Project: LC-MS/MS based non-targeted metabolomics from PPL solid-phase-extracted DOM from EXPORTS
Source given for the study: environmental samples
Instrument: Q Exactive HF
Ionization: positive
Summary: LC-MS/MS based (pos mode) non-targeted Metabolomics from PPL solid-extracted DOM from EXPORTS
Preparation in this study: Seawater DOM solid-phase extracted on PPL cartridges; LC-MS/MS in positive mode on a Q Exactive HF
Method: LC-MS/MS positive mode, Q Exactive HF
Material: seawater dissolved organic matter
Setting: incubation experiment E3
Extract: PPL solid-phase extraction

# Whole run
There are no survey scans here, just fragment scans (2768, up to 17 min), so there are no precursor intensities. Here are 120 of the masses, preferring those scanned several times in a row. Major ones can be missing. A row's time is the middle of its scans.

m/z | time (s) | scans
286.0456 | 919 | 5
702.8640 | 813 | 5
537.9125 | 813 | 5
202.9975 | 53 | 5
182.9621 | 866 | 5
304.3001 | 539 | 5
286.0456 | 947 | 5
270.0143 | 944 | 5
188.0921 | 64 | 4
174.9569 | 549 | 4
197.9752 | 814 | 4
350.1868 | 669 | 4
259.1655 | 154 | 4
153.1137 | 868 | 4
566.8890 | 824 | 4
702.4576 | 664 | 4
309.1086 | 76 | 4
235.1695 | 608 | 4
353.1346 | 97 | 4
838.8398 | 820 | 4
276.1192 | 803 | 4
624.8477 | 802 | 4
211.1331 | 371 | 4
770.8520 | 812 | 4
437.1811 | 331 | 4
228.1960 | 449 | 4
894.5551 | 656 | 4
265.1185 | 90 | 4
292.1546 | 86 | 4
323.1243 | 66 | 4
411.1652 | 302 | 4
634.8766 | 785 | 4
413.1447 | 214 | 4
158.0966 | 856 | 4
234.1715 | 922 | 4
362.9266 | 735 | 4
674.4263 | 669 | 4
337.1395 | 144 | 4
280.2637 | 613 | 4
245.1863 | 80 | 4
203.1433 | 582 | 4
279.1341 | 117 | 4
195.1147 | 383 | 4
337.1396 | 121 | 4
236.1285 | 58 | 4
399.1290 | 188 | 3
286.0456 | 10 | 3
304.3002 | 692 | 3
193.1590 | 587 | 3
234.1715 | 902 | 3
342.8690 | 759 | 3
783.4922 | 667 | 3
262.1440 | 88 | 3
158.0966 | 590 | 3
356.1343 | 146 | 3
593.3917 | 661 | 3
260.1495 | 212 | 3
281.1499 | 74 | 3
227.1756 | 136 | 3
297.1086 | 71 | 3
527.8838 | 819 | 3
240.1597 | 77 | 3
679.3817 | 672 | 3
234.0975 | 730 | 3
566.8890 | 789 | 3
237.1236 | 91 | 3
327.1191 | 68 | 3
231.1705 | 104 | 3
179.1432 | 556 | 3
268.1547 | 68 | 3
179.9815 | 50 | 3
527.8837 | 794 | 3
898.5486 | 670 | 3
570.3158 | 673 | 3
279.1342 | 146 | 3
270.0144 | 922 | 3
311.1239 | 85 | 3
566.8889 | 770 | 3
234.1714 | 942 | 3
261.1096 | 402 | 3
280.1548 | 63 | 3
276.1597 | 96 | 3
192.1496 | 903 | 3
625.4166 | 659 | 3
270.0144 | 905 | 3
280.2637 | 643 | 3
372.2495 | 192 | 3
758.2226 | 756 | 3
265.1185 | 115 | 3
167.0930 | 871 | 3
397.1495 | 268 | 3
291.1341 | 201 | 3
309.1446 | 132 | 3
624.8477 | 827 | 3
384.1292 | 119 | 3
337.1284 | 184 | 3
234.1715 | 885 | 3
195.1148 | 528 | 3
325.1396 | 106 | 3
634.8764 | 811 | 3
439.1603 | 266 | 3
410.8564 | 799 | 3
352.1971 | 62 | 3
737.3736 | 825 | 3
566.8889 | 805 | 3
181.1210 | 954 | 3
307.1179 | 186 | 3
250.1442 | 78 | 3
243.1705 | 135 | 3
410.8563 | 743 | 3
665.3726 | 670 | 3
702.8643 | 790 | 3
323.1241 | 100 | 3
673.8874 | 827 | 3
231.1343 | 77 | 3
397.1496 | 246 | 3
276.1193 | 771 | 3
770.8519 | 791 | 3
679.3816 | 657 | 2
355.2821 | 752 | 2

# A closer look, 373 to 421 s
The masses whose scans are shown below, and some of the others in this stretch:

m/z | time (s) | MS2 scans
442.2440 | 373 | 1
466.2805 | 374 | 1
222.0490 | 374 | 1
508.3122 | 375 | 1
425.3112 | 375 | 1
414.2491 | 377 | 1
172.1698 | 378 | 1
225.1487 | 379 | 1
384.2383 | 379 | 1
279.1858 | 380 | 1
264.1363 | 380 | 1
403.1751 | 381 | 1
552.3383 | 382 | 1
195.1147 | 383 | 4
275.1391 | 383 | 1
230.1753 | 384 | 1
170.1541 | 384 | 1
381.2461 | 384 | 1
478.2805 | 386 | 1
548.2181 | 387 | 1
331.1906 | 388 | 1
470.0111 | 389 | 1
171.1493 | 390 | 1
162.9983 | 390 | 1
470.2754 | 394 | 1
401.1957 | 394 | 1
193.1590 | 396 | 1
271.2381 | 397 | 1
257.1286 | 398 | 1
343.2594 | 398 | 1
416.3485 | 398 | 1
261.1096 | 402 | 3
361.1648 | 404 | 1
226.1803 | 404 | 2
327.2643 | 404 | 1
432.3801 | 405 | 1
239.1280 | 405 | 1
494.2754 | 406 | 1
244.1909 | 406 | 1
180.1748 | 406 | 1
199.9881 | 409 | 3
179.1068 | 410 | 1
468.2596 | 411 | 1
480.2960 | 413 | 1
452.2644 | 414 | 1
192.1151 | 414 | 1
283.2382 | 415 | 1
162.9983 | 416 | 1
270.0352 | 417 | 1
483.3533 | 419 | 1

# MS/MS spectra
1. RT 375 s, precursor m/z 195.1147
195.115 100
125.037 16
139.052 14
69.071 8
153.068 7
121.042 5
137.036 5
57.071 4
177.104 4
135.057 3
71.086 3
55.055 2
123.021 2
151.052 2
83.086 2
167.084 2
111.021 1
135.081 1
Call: Tentatively Octylphosphonic acid, CCCCCCCCP(=O)(O)O or a related isomer (C8H19O3P, [M+H]+). Estimated probability 0.62. Class: Organic phosphonic acids and derivatives.
Possible structures for C8H19O3P [M+H]+ (probability): Octylphosphonic acid, CCCCCCCCP(=O)(O)O 42%; none of these 58%
Peak formulas, by exact mass: 195.115 precursor; 167.084 C6H16O3P+ (loss of C2H4); 153.068 C5H14O3P+ (loss of C3H6); 151.052 C5H12O3P+ (loss of C3H8); 139.052 C4H12O3P+ (loss of C4H8); 137.036 C4H10O3P+ (loss of C4H10); 125.037 C3H10O3P+ (loss of C5H10); 123.021 C3H8O3P+ (loss of C5H12); 111.021 C2H8O3P+ (loss of C6H12); 83.086 C6H11+; 71.086 C5H11+; 69.071 C5H9+; 57.071 C4H9+; 55.055 C4H7+

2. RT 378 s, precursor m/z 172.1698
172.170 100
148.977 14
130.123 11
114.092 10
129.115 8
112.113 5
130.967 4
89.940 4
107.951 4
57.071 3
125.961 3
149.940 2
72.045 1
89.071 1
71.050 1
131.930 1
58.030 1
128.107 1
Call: Composition C10H22NO+; not identified further. Estimated probability 0.98.
Peak formulas, by exact mass: 172.170 precursor; 130.123 C7H16NO+ (loss of C3H6); 128.107 C7H14NO+ (loss of C3H8); 114.092 C6H12NO+ (loss of C4H10); 112.113 C7H14N+ (loss of C3H8O); 72.045 C3H6NO+; 71.050 C4H7O+; 58.030 C2H4NO+; 57.071 C4H9+

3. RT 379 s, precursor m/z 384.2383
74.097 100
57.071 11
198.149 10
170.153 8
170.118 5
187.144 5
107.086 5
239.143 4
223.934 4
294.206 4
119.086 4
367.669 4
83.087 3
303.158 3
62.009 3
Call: Best ion formula, uncertain: C20H34NO6+. Estimated probability 0.62.
Peak formulas, by exact mass: 239.143 C17H19O+; 198.149 C11H20NO2+; 170.118 C9H16NO2+; 107.086 C8H11+; 74.097 C4H12N+; 57.071 C4H9+

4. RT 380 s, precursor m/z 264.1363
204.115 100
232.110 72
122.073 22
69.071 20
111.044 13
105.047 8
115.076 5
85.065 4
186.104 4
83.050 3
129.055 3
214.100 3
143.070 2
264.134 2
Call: Best ion formula, uncertain: C12H23ClNO3+. Estimated probability 0.60.
Peak formulas, by exact mass: 264.134 precursor; 232.110 C11H19ClNO2+ (loss of CH4O); 204.115 C10H19ClNO+ (loss of C2H4O2); 122.073 C5H13ClN+; 115.076 C6H11O2+; 111.044 C6H7O2+; 105.047 C5H10Cl+; 69.071 C5H9+

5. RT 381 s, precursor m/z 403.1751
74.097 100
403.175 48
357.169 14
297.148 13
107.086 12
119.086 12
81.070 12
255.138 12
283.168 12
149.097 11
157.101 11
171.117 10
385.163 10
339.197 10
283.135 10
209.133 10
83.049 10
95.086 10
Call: C22H27O7+; most likely C22H26O7 as [M+H]+. No structure assigned.

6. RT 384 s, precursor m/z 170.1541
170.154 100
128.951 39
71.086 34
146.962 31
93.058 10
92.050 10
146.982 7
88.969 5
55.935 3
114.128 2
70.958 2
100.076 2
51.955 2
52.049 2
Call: Composition C10H20NO+; not identified further. May be an in-source fragment.

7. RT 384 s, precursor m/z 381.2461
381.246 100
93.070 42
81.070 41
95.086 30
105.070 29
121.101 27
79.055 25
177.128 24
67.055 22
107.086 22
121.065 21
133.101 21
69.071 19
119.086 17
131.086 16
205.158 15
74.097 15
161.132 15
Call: By mass alone: 133.101 C10H13+, 131.086 C10H11+, 121.101 C9H13+, 121.065 C8H9O+, 119.086 C9H11+, 107.086 C8H11+, 105.070 C8H9+, 95.086 C7H11+, 93.070 C7H9+, 81.070 C6H9+, 79.055 C6H7+, 74.097 C4H12N+, 67.055 C5H7+. No formula scored well. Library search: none.

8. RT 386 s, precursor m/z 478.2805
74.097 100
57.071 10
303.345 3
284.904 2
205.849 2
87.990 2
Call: Ranked ion formulas (unconfirmed): C26H40NO7+, score 0.51. If C26H40NO7+: fragments: 74.097 C4H12N+, 57.071 C4H9+. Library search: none.

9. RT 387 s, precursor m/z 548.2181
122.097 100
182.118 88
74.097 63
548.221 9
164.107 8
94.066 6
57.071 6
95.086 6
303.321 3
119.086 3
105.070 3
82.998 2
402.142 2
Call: By mass alone: 164.107 C10H14NO+, 122.097 C8H12N+, 95.086 C7H11+, 94.066 C6H8N+, 74.097 C4H12N+. Ranked ion formulas (unconfirmed): C20H38NO16+, score 0.46; C33H30N3O5+, score 0.14. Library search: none.

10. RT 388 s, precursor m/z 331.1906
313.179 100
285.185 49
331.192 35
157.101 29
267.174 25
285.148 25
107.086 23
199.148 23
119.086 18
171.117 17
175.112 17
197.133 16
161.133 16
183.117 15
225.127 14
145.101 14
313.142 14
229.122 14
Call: Composition C20H27O4+; not identified further. Estimated probability 1.00.
Peak formulas, by exact mass: 331.192 precursor; 229.122 C15H17O2+; 199.148 C15H19+; 197.133 C15H17+; 183.117 C14H15+; 175.112 C12H15O+; 171.117 C13H15+; 161.133 C12H17+; 157.101 C12H13+; 145.101 C11H13+; 119.086 C9H11+; 107.086 C8H11+

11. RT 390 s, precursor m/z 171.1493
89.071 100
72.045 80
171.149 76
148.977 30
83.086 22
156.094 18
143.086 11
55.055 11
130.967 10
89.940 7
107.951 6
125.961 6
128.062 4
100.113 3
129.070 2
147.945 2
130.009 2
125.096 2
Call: Tentatively 3-Cyclohexyl-1,1-dimethylurea, CN(C)C(=O)NC1CCCCC1 (C9H18N2O, [M+H]+). Estimated probability 0.55.
Possible structures for C9H18N2O [M+H]+ (probability): 3-Cyclohexyl-1,1-dimethylurea, CN(C)C(=O)NC1CCCCC1 55%; none of these 45%
Peak formulas, by exact mass: 171.149 precursor; 89.071 C3H9N2O+ (loss of C6H10); 83.086 C6H11+ (loss of C3H8N2O); 72.045 C3H6NO+ (loss of C6H13N); 55.055 C4H7+

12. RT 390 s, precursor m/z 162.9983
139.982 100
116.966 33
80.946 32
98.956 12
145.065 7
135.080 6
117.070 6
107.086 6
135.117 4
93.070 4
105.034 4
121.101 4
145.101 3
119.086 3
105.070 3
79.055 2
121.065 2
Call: Likely inorganic or metal-containing ion. This scan alone may not settle the call. Estimated probability 0.78.

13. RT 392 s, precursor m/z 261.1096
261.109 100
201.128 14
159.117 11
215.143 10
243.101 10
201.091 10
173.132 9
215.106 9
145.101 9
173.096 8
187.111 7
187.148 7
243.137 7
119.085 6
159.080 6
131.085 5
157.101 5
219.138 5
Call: Best ion formula, uncertain: C13H18NaO4+. This scan alone may not settle the call.

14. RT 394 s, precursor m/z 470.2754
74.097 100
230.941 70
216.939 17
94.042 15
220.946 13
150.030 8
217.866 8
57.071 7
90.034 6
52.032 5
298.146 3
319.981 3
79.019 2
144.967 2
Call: By mass alone: 150.030 C6H4N3O2+, 90.034 C6H4N+, 74.097 C4H12N+. No formula scored well. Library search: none.

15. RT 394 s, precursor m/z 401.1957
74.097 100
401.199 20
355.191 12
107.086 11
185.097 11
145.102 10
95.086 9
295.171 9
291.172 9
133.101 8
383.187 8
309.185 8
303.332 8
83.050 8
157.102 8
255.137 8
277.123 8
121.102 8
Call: Best ion formula, uncertain: C23H29O6+. Some main peaks are unassigned, so the spectrum may be mixed.

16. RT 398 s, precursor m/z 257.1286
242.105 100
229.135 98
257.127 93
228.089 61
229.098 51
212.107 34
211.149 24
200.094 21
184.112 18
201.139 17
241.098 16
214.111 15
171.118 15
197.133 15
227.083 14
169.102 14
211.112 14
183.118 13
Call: Precursor loses CO to 229.135, C2H4 to 229.098, CH3NO to 212.107. By mass alone: 171.118 C13H15+, 169.102 C13H13+. No formula scored well. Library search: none.

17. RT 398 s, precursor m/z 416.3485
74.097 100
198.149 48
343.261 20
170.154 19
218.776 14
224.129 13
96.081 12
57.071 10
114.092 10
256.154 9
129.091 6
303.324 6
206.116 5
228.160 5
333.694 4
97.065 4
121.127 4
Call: Ranked ion formulas (unconfirmed): C22H46N3O4+, score 0.84. Top candidate: [M+H]+ of C22H45N3O4. If C22H46N3O4+: assigned product ions: 343.261 C18H35N2O4+, 228.160 C12H22NO3+, 224.129 C12H18NO3+, 198.149 C11H20NO2+, 170.154 C10H20NO+, 129.091 C7H13O2+, 114.092 C6H12NO+, 97.065 C6H9O+, 96.081 C6H10N+, 74.097 C4H12N+, 57.071 C4H9+. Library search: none.

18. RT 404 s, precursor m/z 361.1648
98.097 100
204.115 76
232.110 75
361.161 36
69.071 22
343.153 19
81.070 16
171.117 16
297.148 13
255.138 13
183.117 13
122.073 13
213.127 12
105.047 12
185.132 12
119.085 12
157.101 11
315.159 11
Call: Best ion formula, uncertain: C20H25O6+. Estimated probability 0.56.
Peak formulas, by exact mass: 315.159 C19H23O4+ (loss of CH2O2); 255.138 C17H19O2+; 232.110 C14H16O3+•; 204.115 C13H16O2+•; 185.132 C14H17+; 183.117 C14H15+; 171.117 C13H15+; 157.101 C12H13+; 122.073 C8H10O+•; 119.085 C9H11+; 81.070 C6H9+; 69.071 C5H9+

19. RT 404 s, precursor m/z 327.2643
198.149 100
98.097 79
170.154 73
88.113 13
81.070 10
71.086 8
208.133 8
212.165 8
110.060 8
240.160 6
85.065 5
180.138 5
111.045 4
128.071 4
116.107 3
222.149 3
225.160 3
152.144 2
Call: C18H35N2O3+; most likely C18H34N2O3 as [M+H]+. No structure assigned. Estimated probability 0.89.
Peak formulas, by exact mass: 240.160 C13H22NO3+ (loss of C5H13N); 212.165 C12H22NO2+; 198.149 C11H20NO2+; 180.138 C11H18NO+; 170.154 C10H20NO+; 128.071 C6H10NO2+; 111.045 C6H7O2+; 110.060 C6H8NO+; 98.097 C6H12N+; 88.113 C5H14N+; 85.065 C5H9O+; 81.070 C6H9+; 71.086 C5H11+

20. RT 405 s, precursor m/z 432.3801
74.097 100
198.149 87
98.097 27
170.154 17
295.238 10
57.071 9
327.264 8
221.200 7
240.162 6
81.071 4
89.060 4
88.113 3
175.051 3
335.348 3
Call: Ranked ion formulas (unconfirmed): C23H50N3O4+, score 0.75. Top candidate: [M+H]+ of C23H49N3O4. If C23H50N3O4+: assigned product ions: 198.149 C11H20NO2+, 170.154 C10H20NO+, 98.097 C6H12N+, 81.071 C6H9+, 74.097 C4H12N+, 57.071 C4H9+. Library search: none.

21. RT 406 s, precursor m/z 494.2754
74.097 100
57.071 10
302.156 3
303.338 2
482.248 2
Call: Best ion formula, uncertain: C26H40NO8+. This scan alone may not settle the call. Estimated probability 0.87.
Peak formulas, by exact mass: 74.097 C4H12N+; 57.071 C4H9+

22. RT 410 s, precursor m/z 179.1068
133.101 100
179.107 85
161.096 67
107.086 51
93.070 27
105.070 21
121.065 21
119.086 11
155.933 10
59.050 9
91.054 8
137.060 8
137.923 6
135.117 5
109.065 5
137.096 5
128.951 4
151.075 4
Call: C11H15O2+; most likely C11H14O2 as [M+H]+. No structure assigned. Estimated probability 0.76.
Possible structures (probability): Loliolide, CC1(C)CC(O)CC2(C)OC(=O)C=C12 as [M+H-H2O]+ 19%; 4a,7-dimethyl-6,8a-dihydro-5H-chromen-2-one, CC1=CC2OC(=O)C=CC2(C)CC1 as [M+H]+ 4%; none of these 77%
Peak formulas, by exact mass: 179.107 precursor; 161.096 C11H13O+ (loss of H2O); 151.075 C9H11O2+ (loss of C2H4); 137.096 C9H13O+ (loss of C2H2O); 137.060 C8H9O2+ (loss of C3H6); 135.117 C10H15+ (loss of CO2); 133.101 C10H13+ (loss of CH2O2); 121.065 C8H9O+ (loss of C3H6O); 119.086 C9H11+ (loss of C2H4O2); 109.065 C7H9O+ (loss of C4H6O); 107.086 C8H11+ (loss of C3H4O2); 105.070 C8H9+ (loss of C3H6O2); 93.070 C7H9+ (loss of C4H6O2); 91.054 C7H7+ (loss of C4H8O2); 59.050 C3H7O+

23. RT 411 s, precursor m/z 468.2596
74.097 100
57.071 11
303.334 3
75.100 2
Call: By mass alone: 74.097 C4H12N+. Ranked ion formulas (unconfirmed): C24H38NO8+, score 0.33. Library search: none.

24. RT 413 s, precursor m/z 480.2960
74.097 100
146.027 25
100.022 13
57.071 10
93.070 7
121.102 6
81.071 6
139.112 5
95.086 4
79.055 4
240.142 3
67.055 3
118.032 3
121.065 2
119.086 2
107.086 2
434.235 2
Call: By mass alone: 121.102 C9H13+, 93.070 C7H9+, 81.071 C6H9+, 74.097 C4H12N+. Ranked ion formulas (unconfirmed): C26H42NO7+, score 0.43. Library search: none.

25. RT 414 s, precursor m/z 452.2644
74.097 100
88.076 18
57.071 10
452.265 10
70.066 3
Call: Best ion formula, uncertain: C24H38NO7+. Estimated probability 0.83.
Peak formulas, by exact mass: 452.265 precursor; 88.076 C4H10NO+; 74.097 C4H12N+; 57.071 C4H9+

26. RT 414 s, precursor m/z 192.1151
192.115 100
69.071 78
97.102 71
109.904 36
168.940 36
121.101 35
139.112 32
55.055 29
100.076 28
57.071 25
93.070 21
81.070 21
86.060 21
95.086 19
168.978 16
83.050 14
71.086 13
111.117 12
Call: By mass alone: 121.101 C9H13+, 111.117 C8H15+, 100.076 C5H10NO+, 97.102 C7H13+, 95.086 C7H11+, 93.070 C7H9+, 86.060 C4H8NO+, 83.050 C5H7O+, 81.070 C6H9+, 71.086 C5H11+, 69.071 C5H9+, 55.055 C4H7+. No formula scored well. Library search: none.

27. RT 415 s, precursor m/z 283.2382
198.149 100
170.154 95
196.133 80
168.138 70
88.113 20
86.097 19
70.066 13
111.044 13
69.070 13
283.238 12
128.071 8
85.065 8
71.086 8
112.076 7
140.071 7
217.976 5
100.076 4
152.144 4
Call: Composition C16H31N2O2+; not identified further. Estimated probability 0.99.
Peak formulas, by exact mass: 283.238 precursor; 198.149 C11H20NO2+ (loss of C5H11N); 196.133 C11H18NO2+ (loss of C5H13N); 170.154 C10H20NO+; 168.138 C10H18NO+; 152.144 C10H18N+; 140.071 C7H10NO2+; 128.071 C6H10NO2+; 112.076 C6H10NO+; 111.044 C6H7O2+; 100.076 C5H10NO+; 88.113 C5H14N+; 86.097 C5H12N+; 85.065 C5H9O+; 71.086 C5H11+; 70.066 C4H8N+; 69.070 C5H9+

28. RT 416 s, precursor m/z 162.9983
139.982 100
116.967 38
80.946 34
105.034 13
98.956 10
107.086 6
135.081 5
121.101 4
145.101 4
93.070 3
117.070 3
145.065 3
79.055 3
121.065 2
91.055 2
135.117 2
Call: Likely inorganic or metal-containing ion. This scan alone may not settle the call. Estimated probability 0.78.

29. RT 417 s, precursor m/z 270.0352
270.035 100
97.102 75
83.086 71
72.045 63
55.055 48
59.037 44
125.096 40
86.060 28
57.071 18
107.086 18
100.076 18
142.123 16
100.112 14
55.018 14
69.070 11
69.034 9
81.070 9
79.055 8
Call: Ranked ion formulas (unconfirmed): C12H13ClNO2S+, score 0.80. Top candidate: [M+H]+ of C12H12ClNO2S. If C12H13ClNO2S+: fragment formulas: 107.086 C8H11+, 100.076 C5H10NO+, 86.060 C4H8NO+, 83.086 C6H11+, 81.070 C6H9+, 79.055 C6H7+, 72.045 C3H6NO+, 69.070 C5H9+, 69.034 C4H5O+, 57.071 C4H9+, 55.055 C4H7+, 55.018 C3H3O+. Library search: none.

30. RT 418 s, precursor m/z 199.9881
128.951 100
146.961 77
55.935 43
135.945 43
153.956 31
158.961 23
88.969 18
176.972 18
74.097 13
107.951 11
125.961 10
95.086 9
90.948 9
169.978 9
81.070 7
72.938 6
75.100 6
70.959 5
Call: Likely inorganic or metal-containing ion. Estimated probability 0.80.

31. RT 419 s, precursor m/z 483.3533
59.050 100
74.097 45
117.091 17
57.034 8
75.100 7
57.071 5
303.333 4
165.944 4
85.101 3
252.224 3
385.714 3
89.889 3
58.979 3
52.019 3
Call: [M+H]+ of C24H50O9; probably PPG (8), CC(O)COC(C)COC(C)COC(C)COC(C)COC(C)COC(C)COC(C)CO or a near isomer. Estimated probability 0.78. Class: Organooxygen compounds.
Possible structures for C24H50O9 [M+H]+ (probability): PPG (8), CC(O)COC(C)COC(C)COC(C)COC(C)COC(C)COC(C)COC(C)CO 42%; CC(O)COC(C)COC(C)COC(C)COCC(C)OCC(C)OCC(C)OCC(C)O 6%; none of these 52%
Peak formulas, by exact mass: 117.091 C6H13O2+; 59.050 C3H7O+; 57.071 C4H9+; 57.034 C3H5O+

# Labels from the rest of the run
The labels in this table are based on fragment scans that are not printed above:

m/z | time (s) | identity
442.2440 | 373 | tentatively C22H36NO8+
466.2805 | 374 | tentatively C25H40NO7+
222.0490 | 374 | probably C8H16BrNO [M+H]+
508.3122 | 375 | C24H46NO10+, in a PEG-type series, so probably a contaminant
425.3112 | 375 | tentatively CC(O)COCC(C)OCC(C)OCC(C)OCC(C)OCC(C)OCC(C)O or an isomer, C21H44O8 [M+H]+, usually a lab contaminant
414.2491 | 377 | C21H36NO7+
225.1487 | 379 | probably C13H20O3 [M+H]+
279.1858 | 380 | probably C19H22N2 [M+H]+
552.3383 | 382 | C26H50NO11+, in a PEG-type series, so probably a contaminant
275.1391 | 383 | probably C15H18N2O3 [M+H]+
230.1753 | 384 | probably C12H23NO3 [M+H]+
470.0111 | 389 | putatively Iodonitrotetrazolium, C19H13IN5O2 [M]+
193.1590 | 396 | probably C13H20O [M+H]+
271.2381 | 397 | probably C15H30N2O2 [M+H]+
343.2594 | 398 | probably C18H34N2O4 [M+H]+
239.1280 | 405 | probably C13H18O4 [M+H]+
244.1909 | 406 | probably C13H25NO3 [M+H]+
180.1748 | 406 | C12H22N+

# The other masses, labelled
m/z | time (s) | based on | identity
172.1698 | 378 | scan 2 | C10H22NO+
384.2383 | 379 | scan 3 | tentatively C20H34NO6+
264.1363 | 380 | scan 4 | tentatively C12H23ClNO3+
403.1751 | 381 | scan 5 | probably C22H26O7 [M+H]+
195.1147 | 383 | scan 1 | tentatively Octylphosphonic acid or an isomer, C8H19O3P [M+H]+, usually a lab contaminant
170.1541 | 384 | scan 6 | probably C10H20NO+
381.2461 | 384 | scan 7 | unassigned
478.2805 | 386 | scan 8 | unassigned
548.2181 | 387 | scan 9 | unassigned
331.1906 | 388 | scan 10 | C20H27O4+
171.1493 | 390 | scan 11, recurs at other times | tentatively 3-Cyclohexyl-1,1-dimethylurea, C9H18N2O [M+H]+ (perhaps background, or a peak's tail)
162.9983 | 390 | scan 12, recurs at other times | probably an inorganic or metal-containing ion (perhaps background, or a peak's tail)
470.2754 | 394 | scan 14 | unassigned
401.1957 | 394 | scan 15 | tentatively C23H29O6+ (the spectrum may be mixed)
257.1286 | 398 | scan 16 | unassigned
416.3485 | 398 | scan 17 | unassigned
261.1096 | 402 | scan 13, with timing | probably [M+Na]+ of the molecule that gives 239.1280 (C13H18O4)
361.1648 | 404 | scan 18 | tentatively C20H25O6+
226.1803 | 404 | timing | probably [M+H-H2O]+ of the molecule that gives 244.1909 (C13H25NO3)
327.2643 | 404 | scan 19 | probably C18H34N2O3 [M+H]+
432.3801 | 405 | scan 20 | unassigned
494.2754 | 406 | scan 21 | tentatively C26H40NO8+
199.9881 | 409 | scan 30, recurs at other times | probably an inorganic or metal-containing ion (perhaps background, or a peak's tail)
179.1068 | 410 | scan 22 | probably C11H14O2 [M+H]+
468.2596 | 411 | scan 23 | unassigned
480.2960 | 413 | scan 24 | unassigned
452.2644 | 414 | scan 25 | tentatively C24H38NO7+
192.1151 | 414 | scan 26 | unassigned
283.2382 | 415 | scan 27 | C16H31N2O2+
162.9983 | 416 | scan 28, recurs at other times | probably an inorganic or metal-containing ion (perhaps background, or a peak's tail)
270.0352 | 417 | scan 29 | unassigned
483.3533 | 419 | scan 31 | likely PPG (8) or an isomer, C24H50O9 [M+H]+, usually a lab contaminant

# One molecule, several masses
- At 405 s, 2 masses probably come from one molecule, C13H18O4: 239.1280 [M+H]+ and 261.1096 [M+Na]+.
- At 406 s, 2 masses probably come from one molecule, C13H25NO3: 244.1909 [M+H]+ and 226.1803 [M+H-H2O]+.